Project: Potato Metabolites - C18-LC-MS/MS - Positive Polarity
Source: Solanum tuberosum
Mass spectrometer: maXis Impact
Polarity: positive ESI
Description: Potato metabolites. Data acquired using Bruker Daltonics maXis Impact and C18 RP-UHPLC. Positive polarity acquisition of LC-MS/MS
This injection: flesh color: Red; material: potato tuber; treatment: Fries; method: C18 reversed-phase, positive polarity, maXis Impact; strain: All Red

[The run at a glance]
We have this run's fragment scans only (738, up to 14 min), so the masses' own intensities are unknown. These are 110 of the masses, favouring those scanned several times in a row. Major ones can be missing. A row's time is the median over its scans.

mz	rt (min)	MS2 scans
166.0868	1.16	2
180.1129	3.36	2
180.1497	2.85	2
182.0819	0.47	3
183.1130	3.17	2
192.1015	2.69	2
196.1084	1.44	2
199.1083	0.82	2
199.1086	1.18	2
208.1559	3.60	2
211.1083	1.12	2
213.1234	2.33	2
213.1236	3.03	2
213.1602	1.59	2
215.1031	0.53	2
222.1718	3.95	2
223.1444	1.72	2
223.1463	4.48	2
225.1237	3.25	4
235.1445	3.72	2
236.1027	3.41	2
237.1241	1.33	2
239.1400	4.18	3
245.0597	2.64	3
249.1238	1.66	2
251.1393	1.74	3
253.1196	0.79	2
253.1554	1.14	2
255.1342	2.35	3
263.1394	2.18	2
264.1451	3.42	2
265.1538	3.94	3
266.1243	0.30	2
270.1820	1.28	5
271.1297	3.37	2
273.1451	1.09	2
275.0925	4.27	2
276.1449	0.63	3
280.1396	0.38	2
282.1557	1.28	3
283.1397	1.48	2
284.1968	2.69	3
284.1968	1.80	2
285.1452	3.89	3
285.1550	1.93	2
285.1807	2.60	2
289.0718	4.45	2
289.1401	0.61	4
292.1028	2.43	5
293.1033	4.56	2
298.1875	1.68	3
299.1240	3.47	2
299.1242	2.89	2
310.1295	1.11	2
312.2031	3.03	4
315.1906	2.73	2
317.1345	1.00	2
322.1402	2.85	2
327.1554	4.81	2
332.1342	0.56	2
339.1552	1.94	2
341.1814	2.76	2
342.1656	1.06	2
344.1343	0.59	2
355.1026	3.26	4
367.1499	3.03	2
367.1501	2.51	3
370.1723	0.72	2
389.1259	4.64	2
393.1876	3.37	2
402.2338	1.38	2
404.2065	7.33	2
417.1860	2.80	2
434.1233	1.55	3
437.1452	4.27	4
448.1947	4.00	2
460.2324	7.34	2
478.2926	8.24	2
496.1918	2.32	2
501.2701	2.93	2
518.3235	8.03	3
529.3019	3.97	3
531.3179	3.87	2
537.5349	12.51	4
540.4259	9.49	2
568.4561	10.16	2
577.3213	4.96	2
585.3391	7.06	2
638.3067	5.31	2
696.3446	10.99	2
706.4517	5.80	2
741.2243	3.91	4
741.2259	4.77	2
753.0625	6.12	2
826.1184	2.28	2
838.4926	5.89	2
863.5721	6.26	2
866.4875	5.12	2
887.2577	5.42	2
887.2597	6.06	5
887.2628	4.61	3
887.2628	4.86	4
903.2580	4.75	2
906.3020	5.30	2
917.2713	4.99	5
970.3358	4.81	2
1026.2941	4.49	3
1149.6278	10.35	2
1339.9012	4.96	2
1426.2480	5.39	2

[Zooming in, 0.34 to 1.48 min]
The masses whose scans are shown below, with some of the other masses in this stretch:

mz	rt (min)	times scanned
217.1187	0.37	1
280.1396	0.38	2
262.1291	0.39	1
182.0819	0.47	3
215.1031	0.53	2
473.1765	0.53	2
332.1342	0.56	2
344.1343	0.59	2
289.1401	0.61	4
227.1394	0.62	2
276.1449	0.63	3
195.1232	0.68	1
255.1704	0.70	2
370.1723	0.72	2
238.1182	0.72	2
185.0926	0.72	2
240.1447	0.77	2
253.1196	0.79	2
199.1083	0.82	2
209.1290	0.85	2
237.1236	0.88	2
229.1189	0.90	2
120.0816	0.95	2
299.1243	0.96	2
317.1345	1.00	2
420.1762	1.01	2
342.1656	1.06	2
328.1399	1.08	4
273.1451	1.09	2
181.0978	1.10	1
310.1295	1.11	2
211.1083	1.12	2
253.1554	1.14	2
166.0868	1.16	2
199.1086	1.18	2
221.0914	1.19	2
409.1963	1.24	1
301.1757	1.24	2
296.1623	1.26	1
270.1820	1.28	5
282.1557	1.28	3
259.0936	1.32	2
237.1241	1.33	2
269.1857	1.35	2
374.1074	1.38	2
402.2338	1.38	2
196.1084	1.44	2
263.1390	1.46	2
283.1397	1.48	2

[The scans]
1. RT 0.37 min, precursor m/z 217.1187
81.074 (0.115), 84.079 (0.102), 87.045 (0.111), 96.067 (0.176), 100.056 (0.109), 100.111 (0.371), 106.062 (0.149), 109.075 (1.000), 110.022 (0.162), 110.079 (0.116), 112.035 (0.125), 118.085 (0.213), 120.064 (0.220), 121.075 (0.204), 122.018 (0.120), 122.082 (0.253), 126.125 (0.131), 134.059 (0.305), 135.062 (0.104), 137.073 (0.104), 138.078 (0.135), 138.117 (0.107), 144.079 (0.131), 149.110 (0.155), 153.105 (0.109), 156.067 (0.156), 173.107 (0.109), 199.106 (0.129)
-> C9H17N2O4+; most likely C9H16N2O4 as [M+H]+. No structure assigned. This scan alone may not settle the call.
Fragment ions: 87.045 = C4H7O2+; 100.111 = C6H14N+; 109.075 = C6H9N2+; 118.085 = C5H12NO2+ loss of C4H5NO2; 121.075 = C7H9N2+; 122.082 = C4H12NO3+ loss of C5H5NO; 134.059 = C8H8NO+; 138.078 = C7H10N2O+•

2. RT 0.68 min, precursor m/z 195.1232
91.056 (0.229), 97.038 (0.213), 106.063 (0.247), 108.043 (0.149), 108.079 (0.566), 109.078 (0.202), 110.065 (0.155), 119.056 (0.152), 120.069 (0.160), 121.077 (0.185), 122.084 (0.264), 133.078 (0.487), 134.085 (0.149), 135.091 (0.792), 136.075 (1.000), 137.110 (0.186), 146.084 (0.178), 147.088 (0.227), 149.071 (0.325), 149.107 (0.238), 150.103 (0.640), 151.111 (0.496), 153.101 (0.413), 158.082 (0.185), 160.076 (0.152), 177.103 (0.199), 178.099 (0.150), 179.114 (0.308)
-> Tentative formulas, best first: C9H15N4O+ 0.85. Assuming C9H15N4O+: assigned ions: 153.101 C8H13N2O+, 150.103 C8H12N3+, 149.071 C8H9N2O+, 136.075 C8H10NO+, 135.091 C8H11N2+, 121.077 C7H9N2+. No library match.

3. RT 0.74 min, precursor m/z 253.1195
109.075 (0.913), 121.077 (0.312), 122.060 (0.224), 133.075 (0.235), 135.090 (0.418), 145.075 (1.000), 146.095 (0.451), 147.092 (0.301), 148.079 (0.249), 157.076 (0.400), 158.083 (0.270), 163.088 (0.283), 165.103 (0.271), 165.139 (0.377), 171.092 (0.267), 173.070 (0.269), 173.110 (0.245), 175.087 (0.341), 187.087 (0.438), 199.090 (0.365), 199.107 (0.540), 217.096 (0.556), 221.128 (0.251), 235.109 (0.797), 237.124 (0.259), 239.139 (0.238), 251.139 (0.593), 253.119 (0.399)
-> C12H17N2O4+; most likely C12H16N2O4 as [M+H]+. No structure assigned. This scan alone may not settle the call.
Fragment ions: 109.075 = C6H9N2+; 121.077 = C7H9N2+; 122.060 = C7H8NO+; 135.090 = C8H11N2+; 145.075 = C9H9N2+; 146.095 = C10H12N+; 147.092 = C9H11N2+; 157.076 = C10H9N2+; 158.083 = C10H10N2+•; 165.103 = C9H13N2O+ loss of C3H4O3; 165.139 = C10H17N2+ loss of C2O4; 171.092 = C11H11N2+; 173.070 = C10H9N2O+; 175.087 = C10H11N2O+ loss of C2H6O3; 187.087 = C11H11N2O+; 199.107 = C9H15N2O3+ loss of C3H2O; 217.096 = C12H13N2O2+ loss of 2 H2O; 235.109 = C12H15N2O3+ loss of H2O; 253.119 = precursor

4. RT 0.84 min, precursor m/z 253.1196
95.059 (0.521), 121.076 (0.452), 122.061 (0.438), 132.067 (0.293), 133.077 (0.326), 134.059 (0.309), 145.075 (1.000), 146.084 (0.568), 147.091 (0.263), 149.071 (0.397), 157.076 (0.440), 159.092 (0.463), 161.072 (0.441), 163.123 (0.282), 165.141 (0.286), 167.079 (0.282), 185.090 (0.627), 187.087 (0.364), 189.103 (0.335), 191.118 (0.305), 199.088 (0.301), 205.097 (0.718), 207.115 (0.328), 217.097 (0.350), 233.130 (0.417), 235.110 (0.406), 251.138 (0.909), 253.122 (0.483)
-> C12H17N2O4+; most likely C12H16N2O4 as [M+H]+. No structure assigned. This scan alone may not settle the call.
Fragment ions: 95.059 = C5H7N2+; 121.076 = C7H9N2+; 122.061 = C7H8NO+; 132.067 = C5H10NO3+; 133.077 = C8H9N2+; 134.059 = C8H8NO+; 145.075 = C9H9N2+; 146.084 = C9H10N2+•; 147.091 = C9H11N2+; 149.071 = C8H9N2O+; 157.076 = C10H9N2+; 159.092 = C10H11N2+ loss of C2H6O4; 163.123 = C10H15N2+ loss of C2H2O4; 187.087 = C11H11N2O+; 189.103 = C11H13N2O+ loss of CH2O2 + H2O; 191.118 = C11H15N2O+ loss of CH2O3; 199.088 = C12H11N2O+ loss of 3 H2O; 205.097 = C11H13N2O2+ loss of CH4O2; 217.097 = C12H13N2O2+ loss of 2 H2O
Possible structures for C12H16N2O4 [M+H]+ (probability): 1-(6-methyl-1H-benzimidazol-2-yl)butane-1,2,3,4-tetrol, Cc1ccc2nc(C(O)C(O)C(O)CO)[nH]c2c1 (0.10); 3-ethyl-2,5-pyrazinedipropanoic acid, CCc1nc(CCC(=O)O)cnc1CCC(=O)O (0.04); not listed (0.86)

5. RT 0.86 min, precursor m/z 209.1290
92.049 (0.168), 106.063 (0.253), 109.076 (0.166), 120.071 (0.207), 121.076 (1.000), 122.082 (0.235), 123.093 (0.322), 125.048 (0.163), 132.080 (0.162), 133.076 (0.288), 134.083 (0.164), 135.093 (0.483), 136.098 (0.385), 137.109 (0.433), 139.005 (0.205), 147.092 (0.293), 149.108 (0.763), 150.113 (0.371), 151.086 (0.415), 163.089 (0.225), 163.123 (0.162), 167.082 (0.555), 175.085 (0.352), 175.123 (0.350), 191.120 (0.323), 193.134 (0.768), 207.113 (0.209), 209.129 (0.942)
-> Composition C11H17N2O2+; not identified further.

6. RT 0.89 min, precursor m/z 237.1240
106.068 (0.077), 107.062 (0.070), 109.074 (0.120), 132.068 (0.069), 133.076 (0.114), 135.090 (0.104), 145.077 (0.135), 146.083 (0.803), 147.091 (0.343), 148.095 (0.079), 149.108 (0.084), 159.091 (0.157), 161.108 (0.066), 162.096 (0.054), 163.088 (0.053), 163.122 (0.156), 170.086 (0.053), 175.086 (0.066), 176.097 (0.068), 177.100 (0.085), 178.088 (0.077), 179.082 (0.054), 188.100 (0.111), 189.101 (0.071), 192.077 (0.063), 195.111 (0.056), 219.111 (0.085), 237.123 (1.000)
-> C12H17N2O3+; most likely C12H16N2O3 as [M+H]+. No structure assigned.
Fragment ions: 133.076 = C8H9N2+; 145.077 = C9H9N2+ loss of C3H8O3; 146.083 = C9H10N2+•; 147.091 = C9H11N2+ loss of C3H6O3; 149.108 = C9H13N2+ loss of C3H4O3; 159.091 = C10H11N2+ loss of C2H6O3; 161.108 = C10H13N2+ loss of C2H4O3; 163.088 = C9H11N2O+ loss of C3H6O2; 163.122 = C10H15N2+ loss of C2H2O3; 175.086 = C10H11N2O+ loss of C2H6O2; 179.082 = C9H11N2O2+ loss of C3H6O; 189.101 = C11H13N2O+ loss of CH4O2; 219.111 = C12H15N2O2+ loss of H2O; 237.123 = precursor

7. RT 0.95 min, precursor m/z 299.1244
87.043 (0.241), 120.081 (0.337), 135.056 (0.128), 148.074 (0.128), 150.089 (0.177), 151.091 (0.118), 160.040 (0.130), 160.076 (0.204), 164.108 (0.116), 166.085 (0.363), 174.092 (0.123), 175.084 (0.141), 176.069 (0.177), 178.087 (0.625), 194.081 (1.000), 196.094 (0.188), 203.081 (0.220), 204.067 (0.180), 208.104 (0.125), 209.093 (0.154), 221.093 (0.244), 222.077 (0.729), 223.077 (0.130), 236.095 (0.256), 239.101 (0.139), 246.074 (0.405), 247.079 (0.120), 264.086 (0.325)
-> Tentative composition C13H19N2O6+.
Fragment ions: 87.043 = C4H7O2+; 120.081 = C8H10N+; 135.056 = C7H7N2O+; 160.040 = C9H6NO2+; 160.076 = C10H10NO+; 164.108 = C10H14NO+; 166.085 = C9H12NO2+; 174.092 = C11H12NO+; 176.069 = C10H10NO2+; 178.087 = C10H12NO2+; 194.081 = C10H12NO3+; 203.081 = C11H11N2O2+; 204.067 = C11H10NO3+; 209.093 = C10H13N2O3+ loss of C3H6O3; 221.093 = C11H13N2O3+ loss of C2H6O3; 222.077 = C11H12NO4+ loss of C2H7NO2; 239.101 = C11H15N2O4+ loss of C2H4O2; 264.086 = C13H14NO5+ loss of H2O + NH3

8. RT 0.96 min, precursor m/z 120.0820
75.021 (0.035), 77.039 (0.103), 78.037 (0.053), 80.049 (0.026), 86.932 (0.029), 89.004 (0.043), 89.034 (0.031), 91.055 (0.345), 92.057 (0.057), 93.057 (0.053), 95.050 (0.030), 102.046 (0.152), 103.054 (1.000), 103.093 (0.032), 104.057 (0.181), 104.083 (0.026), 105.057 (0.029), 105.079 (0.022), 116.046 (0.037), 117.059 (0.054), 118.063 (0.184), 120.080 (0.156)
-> Fragments with one fitting formula: 103.054 C8H7+, 91.055 C7H7+, 77.039 C6H5+. Formula: undetermined. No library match.

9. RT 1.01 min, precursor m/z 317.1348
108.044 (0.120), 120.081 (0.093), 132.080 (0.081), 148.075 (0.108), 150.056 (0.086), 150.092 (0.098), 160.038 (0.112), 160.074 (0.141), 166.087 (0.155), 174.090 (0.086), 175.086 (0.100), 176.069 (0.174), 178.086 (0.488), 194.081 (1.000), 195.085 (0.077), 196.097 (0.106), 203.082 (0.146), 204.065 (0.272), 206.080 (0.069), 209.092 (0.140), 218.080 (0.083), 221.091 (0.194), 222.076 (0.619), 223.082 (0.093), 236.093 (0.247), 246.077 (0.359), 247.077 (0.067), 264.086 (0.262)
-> Tentative composition C13H21N2O7+.
Fragment ions: 108.044 = C6H6NO+; 120.081 = C8H10N+; 132.080 = C9H10N+; 148.075 = C9H10NO+; 150.056 = C8H8NO2+; 150.092 = C9H12NO+; 160.038 = C9H6NO2+; 166.087 = C9H12NO2+; 174.090 = C11H12NO+; 175.086 = C10H11N2O+; 176.069 = C10H10NO2+; 178.086 = C10H12NO2+; 194.081 = C10H12NO3+; 196.097 = C10H14NO3+; 203.082 = C11H11N2O2+; 204.065 = C11H10NO3+; 206.080 = C11H12NO3+; 209.092 = C10H13N2O3+; 218.080 = C12H12NO3+; 221.091 = C11H13N2O3+; 222.076 = C11H12NO4+; 223.082 = C8H15O7+ loss of C5H6N2; 236.093 = C12H14NO4+; 246.077 = C13H12NO4+; 264.086 = C13H14NO5+ loss of 2 H2O + NH3

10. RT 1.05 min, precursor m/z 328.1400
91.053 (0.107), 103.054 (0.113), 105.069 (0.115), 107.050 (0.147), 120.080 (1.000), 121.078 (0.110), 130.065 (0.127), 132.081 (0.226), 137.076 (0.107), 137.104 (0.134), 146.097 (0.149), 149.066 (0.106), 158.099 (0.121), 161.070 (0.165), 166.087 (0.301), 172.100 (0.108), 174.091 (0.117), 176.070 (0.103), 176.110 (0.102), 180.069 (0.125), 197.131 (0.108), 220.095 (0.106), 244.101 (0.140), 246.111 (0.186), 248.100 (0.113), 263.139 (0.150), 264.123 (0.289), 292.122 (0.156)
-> C15H22NO7+; most likely C15H21NO7 as [M+H]+. No structure assigned.
Fragment ions: 103.054 = C8H7+; 107.050 = C7H7O+; 120.080 = C8H10N+; 130.065 = C9H8N+; 132.081 = C9H10N+; 146.097 = C10H12N+; 174.091 = C11H12NO+; 176.070 = C10H10NO2+; 220.095 = C12H14NO3+; 246.111 = C14H16NO3+; 264.123 = C14H18NO4+ loss of CH2O2 + H2O
Possible structures for C15H21NO7 [M+H]+ (probability): O=CC(NC(Cc1ccccc1)C(=O)O)C(O)C(O)C(O)CO (0.11); not listed (0.89)

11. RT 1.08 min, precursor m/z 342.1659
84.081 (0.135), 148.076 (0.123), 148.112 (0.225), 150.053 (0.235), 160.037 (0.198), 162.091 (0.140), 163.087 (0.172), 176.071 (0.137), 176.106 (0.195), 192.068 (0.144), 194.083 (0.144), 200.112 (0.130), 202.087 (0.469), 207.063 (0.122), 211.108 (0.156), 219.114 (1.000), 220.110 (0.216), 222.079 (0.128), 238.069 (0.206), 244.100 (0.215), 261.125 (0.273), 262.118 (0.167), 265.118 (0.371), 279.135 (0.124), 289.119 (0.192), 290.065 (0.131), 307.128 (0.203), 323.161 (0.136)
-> Tentative composition C15H24N3O6+.
Fragment ions: 84.081 = C5H10N+; 148.076 = C9H10NO+; 148.112 = C10H14N+; 162.091 = C10H12NO+; 163.087 = C9H11N2O+; 176.071 = C10H10NO2+; 176.106 = C11H14NO+; 192.068 = C13H8N2+•; 194.083 = C13H10N2+•; 202.087 = C12H12NO2+; 207.063 = C9H9N3O3+•; 211.108 = C10H15N2O3+; 219.114 = C12H15N2O2+; 220.110 = C13H16O3+•; 222.079 = C14H10N2O+•; 238.069 = C11H12NO5+; 261.125 = C14H17N2O3+; 262.118 = C13H16N3O3+; 265.118 = C13H17N2O4+ loss of C2H7NO2; 279.135 = C14H19N2O4+ loss of CH5NO2; 289.119 = C15H17N2O4+ loss of 2 H2O + NH3; 307.128 = C15H19N2O5+ loss of H2O + NH3

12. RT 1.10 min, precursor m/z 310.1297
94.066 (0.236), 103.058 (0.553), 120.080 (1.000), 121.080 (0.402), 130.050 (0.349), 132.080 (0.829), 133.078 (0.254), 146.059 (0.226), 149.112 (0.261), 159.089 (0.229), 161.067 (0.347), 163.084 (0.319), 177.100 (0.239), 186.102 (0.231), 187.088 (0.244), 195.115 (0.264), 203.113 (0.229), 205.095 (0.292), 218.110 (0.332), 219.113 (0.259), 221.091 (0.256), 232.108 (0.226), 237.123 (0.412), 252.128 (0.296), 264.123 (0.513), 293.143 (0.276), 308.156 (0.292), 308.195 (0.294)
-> Tentative composition C15H20NO6+. Another ion of the same compound would help confirm this.

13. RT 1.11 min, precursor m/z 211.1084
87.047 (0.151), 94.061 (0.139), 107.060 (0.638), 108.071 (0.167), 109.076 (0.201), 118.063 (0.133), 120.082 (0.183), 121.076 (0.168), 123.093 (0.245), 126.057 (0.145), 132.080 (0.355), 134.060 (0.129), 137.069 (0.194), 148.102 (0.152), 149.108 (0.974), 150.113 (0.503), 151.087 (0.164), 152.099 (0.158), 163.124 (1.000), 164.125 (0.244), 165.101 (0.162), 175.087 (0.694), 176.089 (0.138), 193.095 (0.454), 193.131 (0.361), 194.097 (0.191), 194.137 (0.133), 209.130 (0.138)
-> C10H15N2O3+; most likely C10H14N2O3 as [M+H]+. No structure assigned.

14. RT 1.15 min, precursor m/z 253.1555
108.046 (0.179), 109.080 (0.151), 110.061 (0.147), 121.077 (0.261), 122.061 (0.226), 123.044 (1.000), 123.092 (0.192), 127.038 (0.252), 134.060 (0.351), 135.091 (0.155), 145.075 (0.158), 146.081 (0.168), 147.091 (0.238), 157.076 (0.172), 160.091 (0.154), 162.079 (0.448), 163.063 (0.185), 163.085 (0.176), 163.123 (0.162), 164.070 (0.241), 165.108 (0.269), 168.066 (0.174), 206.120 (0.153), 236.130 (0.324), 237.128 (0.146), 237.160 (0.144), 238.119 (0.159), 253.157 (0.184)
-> C13H21N2O3+; most likely C13H20N2O3 as [M+H]+. No structure assigned. This scan alone may not settle the call.
Fragment ions: 110.061 = C6H8NO+; 121.077 = C7H9N2+; 122.061 = C7H8NO+; 123.044 = C7H7O2+; 123.092 = C7H11N2+; 134.060 = C8H8NO+; 135.091 = C8H11N2+; 146.081 = C6H12NO3+; 147.091 = C9H11N2+; 157.076 = C10H9N2+; 162.079 = C9H10N2O+•; 163.063 = C9H9NO2+•; 163.123 = C10H15N2+ loss of C3H6O3; 164.070 = C9H10NO2+ loss of C4H11NO; 168.066 = C8H10NO3+ loss of C5H11N; 253.157 = precursor
Possible structures for C13H20N2O3 [M+H]+ (probability): N-(4-aminobutyl)-3-(3,4-dihydroxyphenyl)propanimidic acid, NCCCCNC(=O)CCc1ccc(O)c(O)c1 (0.45); not listed (0.55)

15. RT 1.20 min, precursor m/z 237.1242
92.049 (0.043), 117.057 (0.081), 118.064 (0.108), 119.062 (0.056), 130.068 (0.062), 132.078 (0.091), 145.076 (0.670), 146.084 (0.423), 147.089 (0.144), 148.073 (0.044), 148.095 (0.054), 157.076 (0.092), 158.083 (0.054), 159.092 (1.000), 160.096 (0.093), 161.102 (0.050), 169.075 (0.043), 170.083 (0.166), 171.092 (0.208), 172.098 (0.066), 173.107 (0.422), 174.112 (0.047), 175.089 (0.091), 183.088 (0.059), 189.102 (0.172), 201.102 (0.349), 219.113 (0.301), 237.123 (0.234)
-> C12H17N2O3+; most likely C12H16N2O3 as [M+H]+. No structure assigned.
Fragment ions: 92.049 = C6H6N+; 145.076 = C9H9N2+ loss of C3H8O3; 146.084 = C9H10N2+•; 157.076 = C10H9N2+; 159.092 = C10H11N2+ loss of C2H6O3; 169.075 = C11H9N2+; 170.083 = C11H10N2+•; 171.092 = C11H11N2+; 173.107 = C11H13N2+ loss of CH2O2 + H2O; 189.102 = C11H13N2O+ loss of CH4O2; 201.102 = C12H13N2O+ loss of 2 H2O; 219.113 = C12H15N2O2+ loss of H2O; 237.123 = precursor

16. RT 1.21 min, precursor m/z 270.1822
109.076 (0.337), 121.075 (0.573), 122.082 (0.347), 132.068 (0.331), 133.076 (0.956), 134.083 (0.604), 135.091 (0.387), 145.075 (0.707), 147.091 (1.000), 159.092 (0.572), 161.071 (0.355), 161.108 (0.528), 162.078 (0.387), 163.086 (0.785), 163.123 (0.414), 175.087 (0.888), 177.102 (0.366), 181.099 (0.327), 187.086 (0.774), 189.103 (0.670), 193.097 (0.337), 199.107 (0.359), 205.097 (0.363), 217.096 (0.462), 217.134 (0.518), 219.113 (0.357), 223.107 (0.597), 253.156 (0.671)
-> Precursor loses NH3 to 253.156. Tentative formulas, best first: C13H24N3O3+ 0.80. If right, neutral C13H23N3O3, [M+H]+. Assuming C13H24N3O3+: assigned ions: 253.156 C13H21N2O3+, 217.134 C13H17N2O+, 199.107 C9H15N2O3+, 193.097 C10H13N2O2+, 189.103 C11H13N2O+, 177.102 C10H13N2O+, 175.087 C10H11N2O+, 163.123 C10H15N2+, 161.108 C10H13N2+, 159.092 C10H11N2+, 147.091 C9H11N2+, 145.075 C9H9N2+, 135.091 C8H11N2+, 133.076 C8H9N2+, 122.082 C4H12NO3+, 121.075 C7H9N2+, 109.076 C6H9N2+. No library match.

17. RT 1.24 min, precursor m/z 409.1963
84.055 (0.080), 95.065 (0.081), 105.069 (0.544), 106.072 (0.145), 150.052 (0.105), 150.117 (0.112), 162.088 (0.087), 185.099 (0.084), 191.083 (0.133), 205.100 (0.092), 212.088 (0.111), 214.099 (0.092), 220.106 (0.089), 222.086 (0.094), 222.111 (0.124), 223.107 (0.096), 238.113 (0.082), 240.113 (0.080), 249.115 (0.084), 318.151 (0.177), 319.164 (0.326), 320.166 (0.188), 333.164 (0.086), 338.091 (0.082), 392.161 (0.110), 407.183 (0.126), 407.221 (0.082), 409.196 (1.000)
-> Fragments with one fitting formula: 84.055 C3H6N3+. Formula: undetermined. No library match.

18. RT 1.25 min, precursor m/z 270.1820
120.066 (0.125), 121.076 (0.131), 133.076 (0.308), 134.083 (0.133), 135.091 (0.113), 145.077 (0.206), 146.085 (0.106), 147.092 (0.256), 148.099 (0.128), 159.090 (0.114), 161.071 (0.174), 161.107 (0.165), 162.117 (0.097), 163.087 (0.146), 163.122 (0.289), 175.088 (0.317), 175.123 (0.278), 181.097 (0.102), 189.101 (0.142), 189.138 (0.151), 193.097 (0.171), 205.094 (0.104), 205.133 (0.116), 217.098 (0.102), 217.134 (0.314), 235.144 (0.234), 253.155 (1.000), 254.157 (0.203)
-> Tentative composition C13H24N3O3+.
Fragment ions: 120.066 = C4H10NO3+; 121.076 = C7H9N2+; 133.076 = C8H9N2+; 134.083 = C8H10N2+•; 135.091 = C8H11N2+; 145.077 = C9H9N2+; 146.085 = C9H10N2+•; 147.092 = C9H11N2+; 148.099 = C9H12N2+•; 161.107 = C10H13N2+; 163.122 = C10H15N2+; 175.123 = C11H15N2+; 181.097 = C9H13N2O2+ loss of C4H11NO; 189.101 = C11H13N2O+; 189.138 = C12H17N2+; 193.097 = C10H13N2O2+; 205.133 = C12H17N2O+; 217.134 = C13H17N2O+ loss of 2 H2O + NH3; 235.144 = C13H19N2O2+ loss of H2O + NH3; 253.155 = C13H21N2O3+ loss of NH3

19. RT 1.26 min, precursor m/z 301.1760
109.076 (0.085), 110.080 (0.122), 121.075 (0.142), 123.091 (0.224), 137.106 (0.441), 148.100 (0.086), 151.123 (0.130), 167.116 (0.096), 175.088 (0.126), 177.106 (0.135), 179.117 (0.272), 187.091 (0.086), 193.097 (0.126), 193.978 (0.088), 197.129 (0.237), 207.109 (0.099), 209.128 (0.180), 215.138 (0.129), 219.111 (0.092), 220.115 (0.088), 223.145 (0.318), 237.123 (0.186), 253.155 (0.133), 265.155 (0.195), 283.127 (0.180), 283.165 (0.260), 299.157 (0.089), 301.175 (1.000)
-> Precursor loses H2O to 283.165, 2 H2O to 265.155. Tentative formulas, best first: C14H25N2O5+ 0.87. If right, neutral C14H24N2O5, [M+H]+. Assuming C14H25N2O5+: assigned ions: 283.165 C14H23N2O4+, 265.155 C14H21N2O3+, 253.155 C13H21N2O3+, 237.123 C12H17N2O3+, 223.145 C12H19N2O2+, 219.111 C12H15N2O2+, 215.138 C10H19N2O3+, 209.128 C11H17N2O2+, 197.129 C10H17N2O2+, 179.117 C10H15N2O+, 151.123 C9H15N2+, 137.106 C8H13N2+, 123.091 C7H11N2+, 121.075 C7H9N2+, 109.076 C6H9N2+. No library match.

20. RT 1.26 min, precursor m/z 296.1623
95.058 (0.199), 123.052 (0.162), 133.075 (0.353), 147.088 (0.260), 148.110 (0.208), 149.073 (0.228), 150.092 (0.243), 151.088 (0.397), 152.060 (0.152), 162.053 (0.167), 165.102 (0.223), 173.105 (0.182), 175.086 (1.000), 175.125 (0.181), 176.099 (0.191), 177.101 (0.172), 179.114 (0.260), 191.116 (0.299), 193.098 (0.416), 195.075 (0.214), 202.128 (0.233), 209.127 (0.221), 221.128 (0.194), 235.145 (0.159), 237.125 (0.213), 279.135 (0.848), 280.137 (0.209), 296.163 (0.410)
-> C14H22N3O4+; most likely C14H21N3O4 as [M+H]+. No structure assigned. This scan alone may not settle the call.
Fragment ions: 133.075 = C8H9N2+; 150.092 = C9H12NO+; 165.102 = C9H13N2O+; 175.086 = C10H11N2O+; 177.101 = C10H13N2O+; 191.116 = C11H15N2O+; 193.098 = C10H13N2O2+; 209.127 = C11H17N2O2+ loss of C3H5NO2; 221.128 = C12H17N2O2+ loss of C2H5NO2; 235.145 = C13H19N2O2+ loss of CH3NO2; 279.135 = C14H19N2O4+ loss of NH3; 296.163 = precursor

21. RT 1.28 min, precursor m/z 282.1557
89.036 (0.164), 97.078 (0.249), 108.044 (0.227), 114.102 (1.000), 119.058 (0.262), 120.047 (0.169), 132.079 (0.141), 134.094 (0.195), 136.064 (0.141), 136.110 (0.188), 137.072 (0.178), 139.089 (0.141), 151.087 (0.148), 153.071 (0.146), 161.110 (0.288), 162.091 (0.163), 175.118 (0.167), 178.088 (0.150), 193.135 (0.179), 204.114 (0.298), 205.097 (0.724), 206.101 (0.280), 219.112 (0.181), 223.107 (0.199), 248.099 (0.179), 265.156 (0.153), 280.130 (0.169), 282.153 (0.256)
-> Fragments with one fitting formula: 114.102 C5H12N3+. Tentative formulas, best first: C12H20N5O3+ 0.10. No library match.

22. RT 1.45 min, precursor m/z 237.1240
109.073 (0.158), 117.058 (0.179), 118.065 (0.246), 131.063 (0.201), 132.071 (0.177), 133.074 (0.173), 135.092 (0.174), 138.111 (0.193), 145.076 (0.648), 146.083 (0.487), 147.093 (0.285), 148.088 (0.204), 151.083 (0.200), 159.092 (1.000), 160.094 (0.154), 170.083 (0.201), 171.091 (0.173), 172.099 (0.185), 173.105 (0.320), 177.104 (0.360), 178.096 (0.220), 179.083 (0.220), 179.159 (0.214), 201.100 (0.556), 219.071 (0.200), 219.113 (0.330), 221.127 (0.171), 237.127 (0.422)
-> C12H17N2O3+; most likely C12H16N2O3 as [M+H]+. No structure assigned.
Fragment ions: 117.058 = C8H7N+•; 118.065 = C8H8N+; 135.092 = C8H11N2+; 145.076 = C9H9N2+ loss of C3H8O3; 146.083 = C9H10N2+•; 148.088 = C10H12O+•; 159.092 = C10H11N2+ loss of C2H6O3; 170.083 = C11H10N2+•; 171.091 = C11H11N2+; 172.099 = C11H12N2+•; 219.113 = C12H15N2O2+ loss of H2O

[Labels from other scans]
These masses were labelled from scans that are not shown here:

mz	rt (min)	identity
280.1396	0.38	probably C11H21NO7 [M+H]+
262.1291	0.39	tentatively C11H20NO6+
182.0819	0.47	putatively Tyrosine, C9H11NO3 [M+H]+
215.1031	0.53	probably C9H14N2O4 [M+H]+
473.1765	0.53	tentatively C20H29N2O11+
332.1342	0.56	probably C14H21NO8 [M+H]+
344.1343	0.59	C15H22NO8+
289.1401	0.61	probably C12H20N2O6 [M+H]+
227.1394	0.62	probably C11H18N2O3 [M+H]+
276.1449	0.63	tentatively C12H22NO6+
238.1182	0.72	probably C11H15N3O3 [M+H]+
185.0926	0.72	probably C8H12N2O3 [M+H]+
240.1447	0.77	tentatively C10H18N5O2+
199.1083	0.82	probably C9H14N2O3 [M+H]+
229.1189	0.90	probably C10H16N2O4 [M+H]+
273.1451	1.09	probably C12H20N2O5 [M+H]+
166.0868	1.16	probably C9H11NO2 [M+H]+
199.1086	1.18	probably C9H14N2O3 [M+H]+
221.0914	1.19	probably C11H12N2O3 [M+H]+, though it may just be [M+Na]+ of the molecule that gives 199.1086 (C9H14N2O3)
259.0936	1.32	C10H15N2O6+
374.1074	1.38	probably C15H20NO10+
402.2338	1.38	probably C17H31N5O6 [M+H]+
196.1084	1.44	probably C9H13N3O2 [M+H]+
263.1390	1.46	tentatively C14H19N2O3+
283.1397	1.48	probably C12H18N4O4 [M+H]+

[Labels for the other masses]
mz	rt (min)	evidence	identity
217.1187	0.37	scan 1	probably C9H16N2O4 [M+H]+
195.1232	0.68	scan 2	unlabelled
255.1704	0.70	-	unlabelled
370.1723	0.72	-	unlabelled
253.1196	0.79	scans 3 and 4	probably C12H16N2O4 [M+H]+
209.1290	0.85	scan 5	probably C11H17N2O2+
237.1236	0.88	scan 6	probably C12H16N2O3 [M+H]+
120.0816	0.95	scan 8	unlabelled
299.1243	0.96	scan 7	tentatively C13H19N2O6+
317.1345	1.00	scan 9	tentatively C13H21N2O7+
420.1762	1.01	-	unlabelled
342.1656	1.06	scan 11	tentatively C15H24N3O6+
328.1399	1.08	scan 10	probably C15H21NO7 [M+H]+
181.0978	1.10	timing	probably [M+H-H2O]+ of the molecule that gives 199.1086 (C9H14N2O3)
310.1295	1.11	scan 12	tentatively C15H20NO6+
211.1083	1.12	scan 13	probably C10H14N2O3 [M+H]+
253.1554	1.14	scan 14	probably C13H20N2O3 [M+H]+
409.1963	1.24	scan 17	unlabelled
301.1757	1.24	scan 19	unlabelled
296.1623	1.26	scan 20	probably C14H21N3O4 [M+H]+
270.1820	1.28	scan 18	tentatively C13H24N3O3+
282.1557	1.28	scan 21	unlabelled
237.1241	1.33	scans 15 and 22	probably C12H16N2O3 [M+H]+
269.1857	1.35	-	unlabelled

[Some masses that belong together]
- At 1.18 min, 2 masses probably come from one molecule, C9H14N2O3: 199.1086 [M+H]+ and 181.0978 [M+H-H2O]+.